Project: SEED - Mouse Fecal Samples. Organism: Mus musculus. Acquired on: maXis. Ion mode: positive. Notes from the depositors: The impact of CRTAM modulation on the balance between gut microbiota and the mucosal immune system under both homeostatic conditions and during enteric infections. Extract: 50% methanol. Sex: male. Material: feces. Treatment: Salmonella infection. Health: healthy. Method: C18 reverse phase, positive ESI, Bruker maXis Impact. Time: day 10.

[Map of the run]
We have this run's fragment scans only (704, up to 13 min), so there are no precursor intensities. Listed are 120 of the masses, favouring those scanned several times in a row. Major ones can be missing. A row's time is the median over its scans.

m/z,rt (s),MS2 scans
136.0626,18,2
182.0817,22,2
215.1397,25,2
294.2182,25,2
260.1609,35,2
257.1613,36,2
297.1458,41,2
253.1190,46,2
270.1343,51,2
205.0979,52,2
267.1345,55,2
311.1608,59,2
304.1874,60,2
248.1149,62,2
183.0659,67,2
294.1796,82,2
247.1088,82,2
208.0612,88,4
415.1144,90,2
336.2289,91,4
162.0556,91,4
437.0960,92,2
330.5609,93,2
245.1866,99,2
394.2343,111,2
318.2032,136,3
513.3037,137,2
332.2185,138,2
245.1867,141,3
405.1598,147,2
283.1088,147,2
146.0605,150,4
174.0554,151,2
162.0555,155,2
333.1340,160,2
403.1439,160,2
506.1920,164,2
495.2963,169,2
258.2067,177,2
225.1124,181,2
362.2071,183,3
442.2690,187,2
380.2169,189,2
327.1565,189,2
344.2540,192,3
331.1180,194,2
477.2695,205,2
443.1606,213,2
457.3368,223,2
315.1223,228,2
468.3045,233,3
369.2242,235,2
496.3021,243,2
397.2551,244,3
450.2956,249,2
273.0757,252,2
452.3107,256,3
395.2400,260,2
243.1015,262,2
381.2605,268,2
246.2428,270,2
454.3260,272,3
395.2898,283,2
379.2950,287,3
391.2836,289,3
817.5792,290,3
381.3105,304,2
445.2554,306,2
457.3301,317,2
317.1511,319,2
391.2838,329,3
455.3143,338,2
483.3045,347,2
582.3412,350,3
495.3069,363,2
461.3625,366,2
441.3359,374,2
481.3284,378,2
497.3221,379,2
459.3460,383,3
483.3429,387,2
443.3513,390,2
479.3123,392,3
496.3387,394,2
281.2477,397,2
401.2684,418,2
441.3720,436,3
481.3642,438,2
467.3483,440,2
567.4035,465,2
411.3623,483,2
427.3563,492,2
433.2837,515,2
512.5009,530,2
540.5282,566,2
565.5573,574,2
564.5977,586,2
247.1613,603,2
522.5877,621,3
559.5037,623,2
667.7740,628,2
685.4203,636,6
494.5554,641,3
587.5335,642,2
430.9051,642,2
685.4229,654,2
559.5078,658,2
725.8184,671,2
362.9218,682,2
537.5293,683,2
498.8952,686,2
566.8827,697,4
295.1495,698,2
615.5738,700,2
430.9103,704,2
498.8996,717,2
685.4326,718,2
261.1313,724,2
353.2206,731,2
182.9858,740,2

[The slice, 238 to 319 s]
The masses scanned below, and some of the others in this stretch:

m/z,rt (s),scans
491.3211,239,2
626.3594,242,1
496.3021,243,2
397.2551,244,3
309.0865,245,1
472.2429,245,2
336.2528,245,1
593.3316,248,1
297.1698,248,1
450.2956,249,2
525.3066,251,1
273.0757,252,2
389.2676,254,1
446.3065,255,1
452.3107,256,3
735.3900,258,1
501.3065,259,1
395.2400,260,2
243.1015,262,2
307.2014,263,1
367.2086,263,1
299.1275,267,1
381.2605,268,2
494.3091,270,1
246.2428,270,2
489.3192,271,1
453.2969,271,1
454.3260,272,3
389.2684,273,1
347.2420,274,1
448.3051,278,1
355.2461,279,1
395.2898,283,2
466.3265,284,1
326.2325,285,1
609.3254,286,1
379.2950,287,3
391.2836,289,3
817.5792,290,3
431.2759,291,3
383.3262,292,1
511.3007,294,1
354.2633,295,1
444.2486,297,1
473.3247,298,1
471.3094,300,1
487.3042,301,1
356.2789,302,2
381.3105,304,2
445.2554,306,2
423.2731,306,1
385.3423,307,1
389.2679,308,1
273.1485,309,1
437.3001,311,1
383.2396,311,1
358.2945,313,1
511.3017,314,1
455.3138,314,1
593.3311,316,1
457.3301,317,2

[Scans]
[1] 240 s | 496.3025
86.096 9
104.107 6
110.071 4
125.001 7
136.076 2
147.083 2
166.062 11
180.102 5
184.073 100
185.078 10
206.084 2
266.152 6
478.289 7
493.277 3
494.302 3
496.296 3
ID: Likely the lipid PC 15:0 (C23H46NO8P, [M+H]+).
Peaks: 86.096: C5H12N+; 104.107: C5H14NO+; 125.001: C2H6O4P+; 166.062: C5H13NO3P+; 180.102: C10H14NO2+; 184.073: C5H15NO4P+; 266.152: C11H25NO4P+

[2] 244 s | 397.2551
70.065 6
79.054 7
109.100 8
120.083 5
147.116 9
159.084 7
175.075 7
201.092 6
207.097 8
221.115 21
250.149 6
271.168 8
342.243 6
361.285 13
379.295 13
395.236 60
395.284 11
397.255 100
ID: Small ions: 79.054 C6H7+, 70.065 C4H8N+. Formula: undetermined. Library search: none.

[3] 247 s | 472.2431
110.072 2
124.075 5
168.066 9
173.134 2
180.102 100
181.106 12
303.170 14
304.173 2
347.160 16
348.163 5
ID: Ion formula probably C25H34N3O6+. A better scan would help confirm this.
Peaks: 124.075: C7H10NO+; 168.066: C8H10NO3+; 180.102: C10H14NO2+; 303.170: C17H23N2O3+; 347.160: C18H23N2O5+

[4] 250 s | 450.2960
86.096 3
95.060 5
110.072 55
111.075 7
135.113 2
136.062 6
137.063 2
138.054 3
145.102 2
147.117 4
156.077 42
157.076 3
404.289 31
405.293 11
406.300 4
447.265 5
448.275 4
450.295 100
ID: Likely formula C24H39N3O5 ([M+H]+, ion C24H40N3O5+). Class: Carboxylic acids and derivatives.
Peaks: 86.096: C5H12N+; 95.060: C5H7N2+; 110.072: C5H8N3+; 135.113: C5H15N2O2+; 136.062: C7H8N2O+•; 145.102: C11H13+; 147.117: C11H15+; 156.077: C6H10N3O2+; 157.076: C10H9N2+; 404.289: C23H38N3O3+ (CH2O2 lost); 450.295: precursor

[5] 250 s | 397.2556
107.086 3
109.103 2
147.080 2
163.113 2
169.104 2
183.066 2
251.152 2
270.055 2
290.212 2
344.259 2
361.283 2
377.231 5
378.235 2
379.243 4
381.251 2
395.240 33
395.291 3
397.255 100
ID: Ion formula probably C20H38NaO6+.

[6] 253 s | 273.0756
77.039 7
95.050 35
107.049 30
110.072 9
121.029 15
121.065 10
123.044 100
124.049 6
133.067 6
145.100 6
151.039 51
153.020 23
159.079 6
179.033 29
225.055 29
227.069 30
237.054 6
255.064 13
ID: [M+H]+ of C15H12O5; best candidate, uncertain: BIDD:ER0071, O=C1c2c(O)cc(O)cc2OCC1c1ccc(O)cc1. Class: Isoflavonoids.
Peaks: 77.039: C6H5+; 95.050: C6H7O+; 107.049: C7H7O+; 121.029: C7H5O2+; 121.065: C8H9O+; 123.044: C7H7O2+; 151.039: C8H7O3+; 153.020: C7H5O4+; 179.033: C9H7O4+ (C6H6O lost); 225.055: C14H9O3+ (CH4O2 lost); 227.069: C14H11O3+ (CH2O2 lost); 237.054: C15H9O3+ (2 H2O lost)
Ranked candidates for C15H12O5 [M+H]+: BIDD:ER0071, O=C1c2c(O)cc(O)cc2OCC1c1ccc(O)cc1: 50%; 6-Hydroxydihydrodaidzein, O=C1c2cc(O)c(O)cc2OCC1c1ccc(O)cc1: 18%; 8-Hydroxydihydrodaidzein, O=C1c2ccc(O)c(O)c2OCC1c1ccc(O)cc1: 5%; 7,8-dihydroxy-3-(4-hydroxyphenyl)-3,4-dihydrochromen-2-one, O=C1Oc2c(ccc(O)c2O)CC1c1ccc(O)cc1: 4%; other: 23%

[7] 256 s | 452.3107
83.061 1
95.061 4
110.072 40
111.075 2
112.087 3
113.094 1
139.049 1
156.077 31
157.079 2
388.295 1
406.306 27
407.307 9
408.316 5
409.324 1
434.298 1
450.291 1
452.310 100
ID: Level 3: related to FA 18:2 amide of histidine, with +H2O2 (+34.0055 Da). That gives C24H41N3O5 ([M+H]+). Most simply two hydroxyls across a double bond, position undetermined. The link is tentative.
Peaks: 83.061: C4H7N2+; 95.061: C5H7N2+; 110.072: C5H8N3+; 112.087: C5H10N3+; 156.077: C6H10N3O2+; 406.306: C23H40N3O3+ (CH2O2 lost); 452.310: precursor

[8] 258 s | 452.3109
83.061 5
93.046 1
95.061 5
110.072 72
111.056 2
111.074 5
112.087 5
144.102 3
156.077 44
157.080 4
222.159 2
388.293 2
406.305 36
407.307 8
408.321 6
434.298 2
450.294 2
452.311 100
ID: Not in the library, but it fragments like FA 18:2 amide of histidine offset by +34.0055 = +H2O2. So [M+H]+ of C24H41N3O5. Likely change: two hydroxyls across a double bond. Treat the relationship as a lead only.
Peaks: 83.061: C4H7N2+; 93.046: C5H5N2+; 95.061: C5H7N2+; 110.072: C5H8N3+; 112.087: C5H10N3+; 156.077: C6H10N3O2+; 406.305: C23H40N3O3+ (CH2O2 lost); 452.311: precursor

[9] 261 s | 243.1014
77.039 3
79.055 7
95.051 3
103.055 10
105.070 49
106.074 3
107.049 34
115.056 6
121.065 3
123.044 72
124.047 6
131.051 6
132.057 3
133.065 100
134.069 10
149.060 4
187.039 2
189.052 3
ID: Neutral formula C15H14O3 ([M+H]+); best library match Equol, SMILES Oc1ccc(C2COc3cc(O)ccc3C2)cc1.
Peaks: 79.055: C6H7+; 95.051: C6H7O+; 103.055: C8H7+; 105.070: C8H9+; 107.049: C7H7O+ hydroxybenzyl; 123.044: C7H7O2+; 133.065: C9H9O+; 149.060: C9H9O2+ (C6H6O lost)

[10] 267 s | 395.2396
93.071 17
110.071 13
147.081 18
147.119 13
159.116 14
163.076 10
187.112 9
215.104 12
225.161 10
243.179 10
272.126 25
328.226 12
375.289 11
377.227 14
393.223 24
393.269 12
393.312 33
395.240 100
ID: Small ions: 93.071 C7H9+. Formula: undetermined. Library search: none.

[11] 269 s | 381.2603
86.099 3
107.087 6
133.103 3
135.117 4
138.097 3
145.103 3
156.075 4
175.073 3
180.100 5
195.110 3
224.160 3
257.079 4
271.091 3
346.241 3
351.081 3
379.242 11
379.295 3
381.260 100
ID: Small ions: 135.117 C10H15+, 133.103 C10H13+, 107.087 C8H11+. Formula: undetermined. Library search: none.

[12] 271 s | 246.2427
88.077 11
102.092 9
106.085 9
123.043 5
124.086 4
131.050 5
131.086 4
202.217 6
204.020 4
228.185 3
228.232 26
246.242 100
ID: The ion is C14H32NO2+. Class: Fatty Acyls.
Peaks: 202.217: C12H28NO+ (C2H4O lost); 228.232: C14H30NO+ (H2O lost); 246.242: precursor

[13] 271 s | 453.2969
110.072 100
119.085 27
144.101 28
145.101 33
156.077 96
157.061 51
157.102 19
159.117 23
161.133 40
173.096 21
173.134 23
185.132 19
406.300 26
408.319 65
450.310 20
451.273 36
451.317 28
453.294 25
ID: Small ions: 173.134 C13H17+, 161.133 C12H17+, 159.117 C12H15+, 157.102 C12H13+, 157.061 C6H9N2O3+, 145.101 C11H13+. Formula: undetermined. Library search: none.

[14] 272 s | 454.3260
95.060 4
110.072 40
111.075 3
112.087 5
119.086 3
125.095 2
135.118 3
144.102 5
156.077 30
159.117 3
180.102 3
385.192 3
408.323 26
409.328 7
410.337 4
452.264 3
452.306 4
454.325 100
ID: Mass differences fit CH2O2 to 408.323. Tentative formulas, best first: C24H44N3O5+, score 0.57. If right, neutral C24H43N3O5, [M+H]+. Assuming C24H44N3O5+: assigned ions: 410.337 C23H44N3O3+, 408.323 C23H42N3O3+, 180.102 C10H14NO2+, 159.117 C12H15+, 156.077 C6H10N3O2+, 144.102 C7H14NO2+, 135.118 C10H15+, 119.086 C9H11+, 112.087 C5H10N3+, 110.072 C5H8N3+, 95.060 C5H7N2+. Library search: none.

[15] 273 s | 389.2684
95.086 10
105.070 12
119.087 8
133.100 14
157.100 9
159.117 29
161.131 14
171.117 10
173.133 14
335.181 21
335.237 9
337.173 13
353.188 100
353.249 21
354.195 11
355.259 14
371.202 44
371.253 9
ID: The ion is C24H37O4+. Some main peaks are unassigned, so the spectrum may be mixed.

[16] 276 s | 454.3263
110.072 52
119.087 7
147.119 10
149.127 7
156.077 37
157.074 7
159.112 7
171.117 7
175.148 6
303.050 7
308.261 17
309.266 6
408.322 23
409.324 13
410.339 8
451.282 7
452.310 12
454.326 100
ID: Mass differences fit CO2 to 410.339, CH2O2 to 408.322. Tentative formulas, best first: C24H44N3O5+, score 0.76. If right, neutral C24H43N3O5, [M+H]+. Assuming C24H44N3O5+: assigned ions: 410.339 C23H44N3O3+, 408.322 C23H42N3O3+, 308.261 C19H34NO2+, 175.148 C13H19+, 171.117 C13H15+, 159.112 C7H15N2O2+, 156.077 C6H10N3O2+, 147.119 C11H15+, 119.087 C9H11+, 110.072 C5H8N3+. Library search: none. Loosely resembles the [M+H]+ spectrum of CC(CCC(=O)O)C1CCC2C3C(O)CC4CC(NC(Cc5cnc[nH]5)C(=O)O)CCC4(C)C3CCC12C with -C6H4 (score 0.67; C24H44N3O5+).

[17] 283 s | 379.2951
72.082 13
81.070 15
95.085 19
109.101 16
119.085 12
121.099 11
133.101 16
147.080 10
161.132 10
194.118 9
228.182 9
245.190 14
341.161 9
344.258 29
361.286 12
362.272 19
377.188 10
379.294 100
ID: The ion is C22H39N2O3+.
Peaks: 72.082: C4H10N+; 81.070: C6H9+; 95.085: C7H11+; 109.101: C8H13+; 119.085: C9H11+; 121.099: C4H13N2O2+; 133.101: C10H13+; 147.080: C10H11O+; 194.118: C11H16NO2+; 245.190: C17H25O+; 344.258: C22H34NO2+ (H2O + NH3 lost); 361.286: C22H37N2O2+ (H2O lost); 362.272: C22H36NO3+ (NH3 lost); 379.294: precursor

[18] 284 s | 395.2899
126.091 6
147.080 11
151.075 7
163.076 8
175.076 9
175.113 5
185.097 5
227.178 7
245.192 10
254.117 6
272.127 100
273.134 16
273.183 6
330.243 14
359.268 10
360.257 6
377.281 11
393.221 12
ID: Mass differences fit H2O to 377.281, 2 H2O to 359.268. Formula: undetermined. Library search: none.

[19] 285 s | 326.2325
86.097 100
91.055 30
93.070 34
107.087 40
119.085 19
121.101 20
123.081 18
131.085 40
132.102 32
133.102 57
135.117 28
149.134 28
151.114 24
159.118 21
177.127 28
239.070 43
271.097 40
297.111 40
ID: Small ions: 149.134 C11H17+, 135.117 C10H15+, 133.102 C10H13+, 121.101 C9H13+, 119.085 C9H11+, 107.087 C8H11+, 93.070 C7H9+, 91.055 C7H7+, 86.097 C5H12N+. Possible markers: 91.055 (benzyl or tropylium), 86.097 (leucine or isoleucine immonium). Formula: undetermined. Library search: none.

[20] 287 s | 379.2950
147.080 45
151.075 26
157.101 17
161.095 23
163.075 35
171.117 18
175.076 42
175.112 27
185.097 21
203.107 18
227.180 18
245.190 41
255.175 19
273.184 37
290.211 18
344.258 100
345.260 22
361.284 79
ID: Ion formula probably C22H39N2O3+.
Peaks: 147.080: C10H11O+; 151.075: C9H11O2+; 157.101: C12H13+; 161.095: C11H13O+; 163.075: C10H11O2+; 171.117: C13H15+; 175.076: C11H11O2+; 175.112: C12H15O+; 185.097: C13H13O+; 203.107: C13H15O2+; 245.190: C17H25O+; 290.211: C18H28NO2+ (C4H11NO lost); 344.258: C22H34NO2+ (H2O + NH3 lost); 361.284: C22H37N2O2+ (H2O lost)

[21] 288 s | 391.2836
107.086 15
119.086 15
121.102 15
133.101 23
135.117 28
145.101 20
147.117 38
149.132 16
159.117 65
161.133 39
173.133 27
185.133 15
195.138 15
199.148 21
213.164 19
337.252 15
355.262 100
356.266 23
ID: Likely formula C24H38O4 ([M+H]+, ion C24H39O4+). Class: Steroids and steroid derivatives.
Peaks: 107.086: C8H11+; 119.086: C9H11+; 121.102: C9H13+; 133.101: C10H13+; 135.117: C10H15+; 145.101: C11H13+; 147.117: C11H15+; 149.132: C11H17+; 159.117: C12H15+; 161.133: C12H17+; 173.133: C13H17+; 185.133: C14H17+; 195.138: C12H19O2+; 199.148: C15H19+; 213.164: C16H21+; 337.252: C24H33O+ (3 H2O lost); 355.262: C24H35O2+ (2 H2O lost)
Ranked candidates: CC(CCC(=O)O)C1CCC2C3CC(=O)C4CC(O)CCC4(C)C3CCC12C as [M+H]+: 16%; 3beta,7beta-Dihydroxychol-5-en-24-oic Acid, CC(CCC(=O)O)C1CCC2C3C(O)C=C4CC(O)CCC4(C)C3CCC12C as [M+H]+: 6%; Muricholic acid, CC(CCC(=O)O)C1CCC2C3C(O)C(O)C4CC(O)CCC4(C)C3CCC12C as [M+H-H2O]+: 4%; 12alpha-hydroxy-3-oxo-5beta-cholan-24-oate, CC(CCC(=O)O)C1CCC2C3CCC4CC(=O)CCC4(C)C3CC(O)C12C as [M+H]+: 4%; other: 70%

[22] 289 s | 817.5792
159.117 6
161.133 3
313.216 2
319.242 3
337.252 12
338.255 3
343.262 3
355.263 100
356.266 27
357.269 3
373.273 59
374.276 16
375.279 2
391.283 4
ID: Ion formula probably C48H81O10+.
Peaks: 159.117: C12H15+; 337.252: C24H33O+; 355.263: C24H35O2+; 373.273: C24H37O3+

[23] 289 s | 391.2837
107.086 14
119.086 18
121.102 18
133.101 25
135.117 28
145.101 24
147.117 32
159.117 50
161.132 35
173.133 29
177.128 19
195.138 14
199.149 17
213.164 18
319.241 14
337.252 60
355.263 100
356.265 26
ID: Likely formula C24H38O4 ([M+H]+, ion C24H39O4+). Class: Steroids and steroid derivatives.
Peaks: 107.086: C8H11+; 119.086: C9H11+; 121.102: C9H13+; 133.101: C10H13+; 135.117: C10H15+; 145.101: C11H13+; 147.117: C11H15+; 159.117: C12H15+; 161.132: C12H17+; 173.133: C13H17+; 177.128: C12H17O+; 195.138: C12H19O2+; 199.149: C15H19+; 213.164: C16H21+; 319.241: C24H31+; 337.252: C24H33O+ (3 H2O lost); 355.263: C24H35O2+ (2 H2O lost)
Ranked candidates: CC(CCC(=O)O)C1CCC2C3CC(=O)C4CC(O)CCC4(C)C3CCC12C as [M+H]+: 16%; 3beta,7beta-Dihydroxychol-5-en-24-oic Acid, CC(CCC(=O)O)C1CCC2C3C(O)C=C4CC(O)CCC4(C)C3CCC12C as [M+H]+: 6%; Muricholic acid, CC(CCC(=O)O)C1CCC2C3C(O)C(O)C4CC(O)CCC4(C)C3CCC12C as [M+H-H2O]+: 4%; 12alpha-hydroxy-3-oxo-5beta-cholan-24-oate, CC(CCC(=O)O)C1CCC2C3CCC4CC(=O)CCC4(C)C3CC(O)C12C as [M+H]+: 4%; other: 70%

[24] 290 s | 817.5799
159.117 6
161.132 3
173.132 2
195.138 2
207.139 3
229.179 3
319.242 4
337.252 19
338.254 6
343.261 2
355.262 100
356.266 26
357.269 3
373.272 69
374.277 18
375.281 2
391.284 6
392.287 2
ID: The ion is C48H81O10+. Class: Steroids and steroid derivatives.
Peaks: 159.117: C12H15+; 337.252: C24H33O+; 355.262: C24H35O2+; 373.272: C24H37O3+; 391.284: C24H39O4+

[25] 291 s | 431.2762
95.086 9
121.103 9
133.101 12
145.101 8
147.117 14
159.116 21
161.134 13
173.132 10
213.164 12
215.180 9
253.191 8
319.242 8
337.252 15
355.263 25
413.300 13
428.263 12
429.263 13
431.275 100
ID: Ion formula probably C24H40NaO5+.
Peaks: 95.086: C7H11+; 133.101: C10H13+; 145.101: C11H13+; 147.117: C11H15+; 161.134: C12H17+; 173.132: C13H17+; 213.164: C16H21+; 215.180: C16H23+; 431.275: precursor

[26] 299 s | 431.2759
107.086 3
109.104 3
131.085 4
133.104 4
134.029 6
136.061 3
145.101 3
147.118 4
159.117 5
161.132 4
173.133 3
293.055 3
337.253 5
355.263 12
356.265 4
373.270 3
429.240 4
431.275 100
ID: The ion is C24H40NaO5+.
Peaks: 107.086: C8H11+; 145.101: C11H13+; 147.118: C11H15+; 159.117: C12H15+; 161.132: C12H17+; 173.133: C13H17+; 373.270: C22H38NaO3+ (C2H2O2 lost); 431.275: precursor

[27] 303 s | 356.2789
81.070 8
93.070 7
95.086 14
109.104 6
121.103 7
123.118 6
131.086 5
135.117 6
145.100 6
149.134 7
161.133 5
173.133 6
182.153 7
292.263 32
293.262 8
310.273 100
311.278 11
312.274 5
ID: Likely formula C20H37NO4 ([M+H]+, ion C20H38NO4+).
Peaks: 81.070: C6H9+; 93.070: C7H9+; 95.086: C7H11+; 123.118: C9H15+; 131.086: C10H11+; 135.117: C10H15+; 149.134: C11H17+; 161.133: C12H17+; 173.133: C13H17+; 182.153: C11H20NO+; 292.263: C19H34NO+ (CH2O2 + H2O lost); 310.273: C19H36NO2+ (CH2O2 lost)
Ranked candidates for C20H37NO4 [M+H]+: NC(CCCCCCCCC=CCCCCCCCC(=O)O)C(=O)O (in silico): 15%; 18-(carboxymethylamino)octadec-9-enoic acid, O=C(O)CCCCCCCC=CCCCCCCCCNCC(=O)O: 11%; other: 74%

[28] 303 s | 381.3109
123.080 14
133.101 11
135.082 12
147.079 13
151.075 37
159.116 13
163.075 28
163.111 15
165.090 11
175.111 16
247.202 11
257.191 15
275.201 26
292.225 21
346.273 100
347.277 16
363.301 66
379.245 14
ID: Ion formula probably C22H41N2O3+.
Peaks: 123.080: C8H11O+; 133.101: C10H13+; 135.082: C9H11O+; 151.075: C9H11O2+; 163.075: C10H11O2+; 163.111: C11H15O+; 247.202: C12H27N2O3+; 346.273: C22H36NO2+ (H2O + NH3 lost); 363.301: C22H39N2O2+ (H2O lost)

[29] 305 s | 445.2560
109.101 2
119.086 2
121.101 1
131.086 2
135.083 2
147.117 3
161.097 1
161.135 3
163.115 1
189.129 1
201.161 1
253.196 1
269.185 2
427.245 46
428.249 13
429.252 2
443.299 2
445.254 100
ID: Likely formula C24H38O6 ([M+Na]+, ion C24H38NaO6+).
Peaks: 109.101: C8H13+; 119.086: C9H11+; 131.086: C10H11+; 147.117: C11H15+; 427.245: C24H36NaO5+ (H2O lost)

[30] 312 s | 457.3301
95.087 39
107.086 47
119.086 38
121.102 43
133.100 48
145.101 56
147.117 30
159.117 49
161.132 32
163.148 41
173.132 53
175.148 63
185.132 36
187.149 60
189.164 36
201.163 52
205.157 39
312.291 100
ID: The ion is C29H45O4+.
Peaks: 95.087: C7H11+; 107.086: C8H11+; 119.086: C9H11+; 121.102: C9H13+; 145.101: C11H13+; 147.117: C11H15+; 159.117: C12H15+; 161.132: C12H17+; 163.148: C12H19+; 173.132: C13H17+; 175.148: C13H19+; 185.132: C14H17+; 187.149: C14H19+; 189.164: C14H21+; 201.163: C15H21+
Ranked candidates for C29H44O4 [M+H]+: 30-Norhederagenin, C=C1CCC2(C(=O)O)CCC3(C)C(=CCC4C5(C)CCC(O)C(C)(CO)C5CCC43C)C2C1: 9%; CC(C)=CCCC1=C2C(CC3(C)C2CC(O)C2C4(C)CCC(O)C(C)C4CCC23C)OC1=O: 8%; other: 83%

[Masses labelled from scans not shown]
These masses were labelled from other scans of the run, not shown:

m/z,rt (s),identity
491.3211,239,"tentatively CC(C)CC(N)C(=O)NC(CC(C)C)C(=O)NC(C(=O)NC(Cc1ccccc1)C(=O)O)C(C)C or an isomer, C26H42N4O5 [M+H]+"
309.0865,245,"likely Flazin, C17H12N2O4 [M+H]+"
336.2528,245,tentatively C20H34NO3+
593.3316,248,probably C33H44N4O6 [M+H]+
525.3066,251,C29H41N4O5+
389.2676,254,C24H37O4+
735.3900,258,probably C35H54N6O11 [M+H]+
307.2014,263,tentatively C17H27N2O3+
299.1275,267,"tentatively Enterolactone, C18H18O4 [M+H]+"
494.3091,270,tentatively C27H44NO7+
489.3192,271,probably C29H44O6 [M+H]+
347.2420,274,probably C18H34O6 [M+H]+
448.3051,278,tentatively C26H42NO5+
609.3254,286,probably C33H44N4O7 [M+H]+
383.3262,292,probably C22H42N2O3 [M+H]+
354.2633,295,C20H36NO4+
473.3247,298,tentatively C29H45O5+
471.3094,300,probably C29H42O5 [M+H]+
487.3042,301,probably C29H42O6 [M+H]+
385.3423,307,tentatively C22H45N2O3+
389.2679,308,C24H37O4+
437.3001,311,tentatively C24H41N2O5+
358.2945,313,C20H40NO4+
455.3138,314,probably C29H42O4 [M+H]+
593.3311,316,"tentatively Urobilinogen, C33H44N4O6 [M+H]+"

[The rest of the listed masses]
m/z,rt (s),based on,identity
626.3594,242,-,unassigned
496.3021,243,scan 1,"likely PC 15:0, C23H46NO8P [M+H]+"
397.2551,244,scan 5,tentatively C20H38NaO6+
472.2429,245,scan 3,tentatively C25H34N3O6+
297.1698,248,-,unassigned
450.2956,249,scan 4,probably C24H39N3O5 [M+H]+
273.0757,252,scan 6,"tentatively BIDD:ER0071, C15H12O5 [M+H]+"
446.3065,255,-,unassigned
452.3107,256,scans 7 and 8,probably C24H41N3O5 [M+H]+
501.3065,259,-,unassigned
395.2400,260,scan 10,unassigned
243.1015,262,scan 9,"putatively Equol, C15H14O3 [M+H]+"
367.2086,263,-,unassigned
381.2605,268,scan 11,unassigned
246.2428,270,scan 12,C14H32NO2+
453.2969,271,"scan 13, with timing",probably [M+H-2H2O]+ of the molecule that gives 489.3192 (C29H44O6)
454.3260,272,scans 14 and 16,unassigned
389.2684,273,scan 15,probably C24H37O4+ (the spectrum may be mixed)
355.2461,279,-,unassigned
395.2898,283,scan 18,unassigned
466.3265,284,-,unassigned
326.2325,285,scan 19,unassigned
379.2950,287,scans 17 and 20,C22H39N2O3+
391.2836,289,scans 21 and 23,probably C24H38O4 [M+H]+
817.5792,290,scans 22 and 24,tentatively C48H81O10+
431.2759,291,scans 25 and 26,tentatively C24H40NaO5+
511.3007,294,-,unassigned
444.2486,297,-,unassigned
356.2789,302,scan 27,probably C20H37NO4 [M+H]+
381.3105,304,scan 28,tentatively C22H41N2O3+
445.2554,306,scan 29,probably C24H38O6 [M+Na]+
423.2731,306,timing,probably [M+H]+ of the molecule that gives 445.2554 (C24H38O6)
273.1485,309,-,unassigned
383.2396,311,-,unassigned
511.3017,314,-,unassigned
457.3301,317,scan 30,C29H45O4+

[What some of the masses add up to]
- At 271 s, 2 masses probably come from one molecule, C29H44O6: 489.3192 [M+H]+ and 453.2969 [M+H-2H2O]+.
- At 306 s, 2 masses probably come from one molecule, C24H38O6: 445.2554 [M+Na]+ and 423.2731 [M+H]+.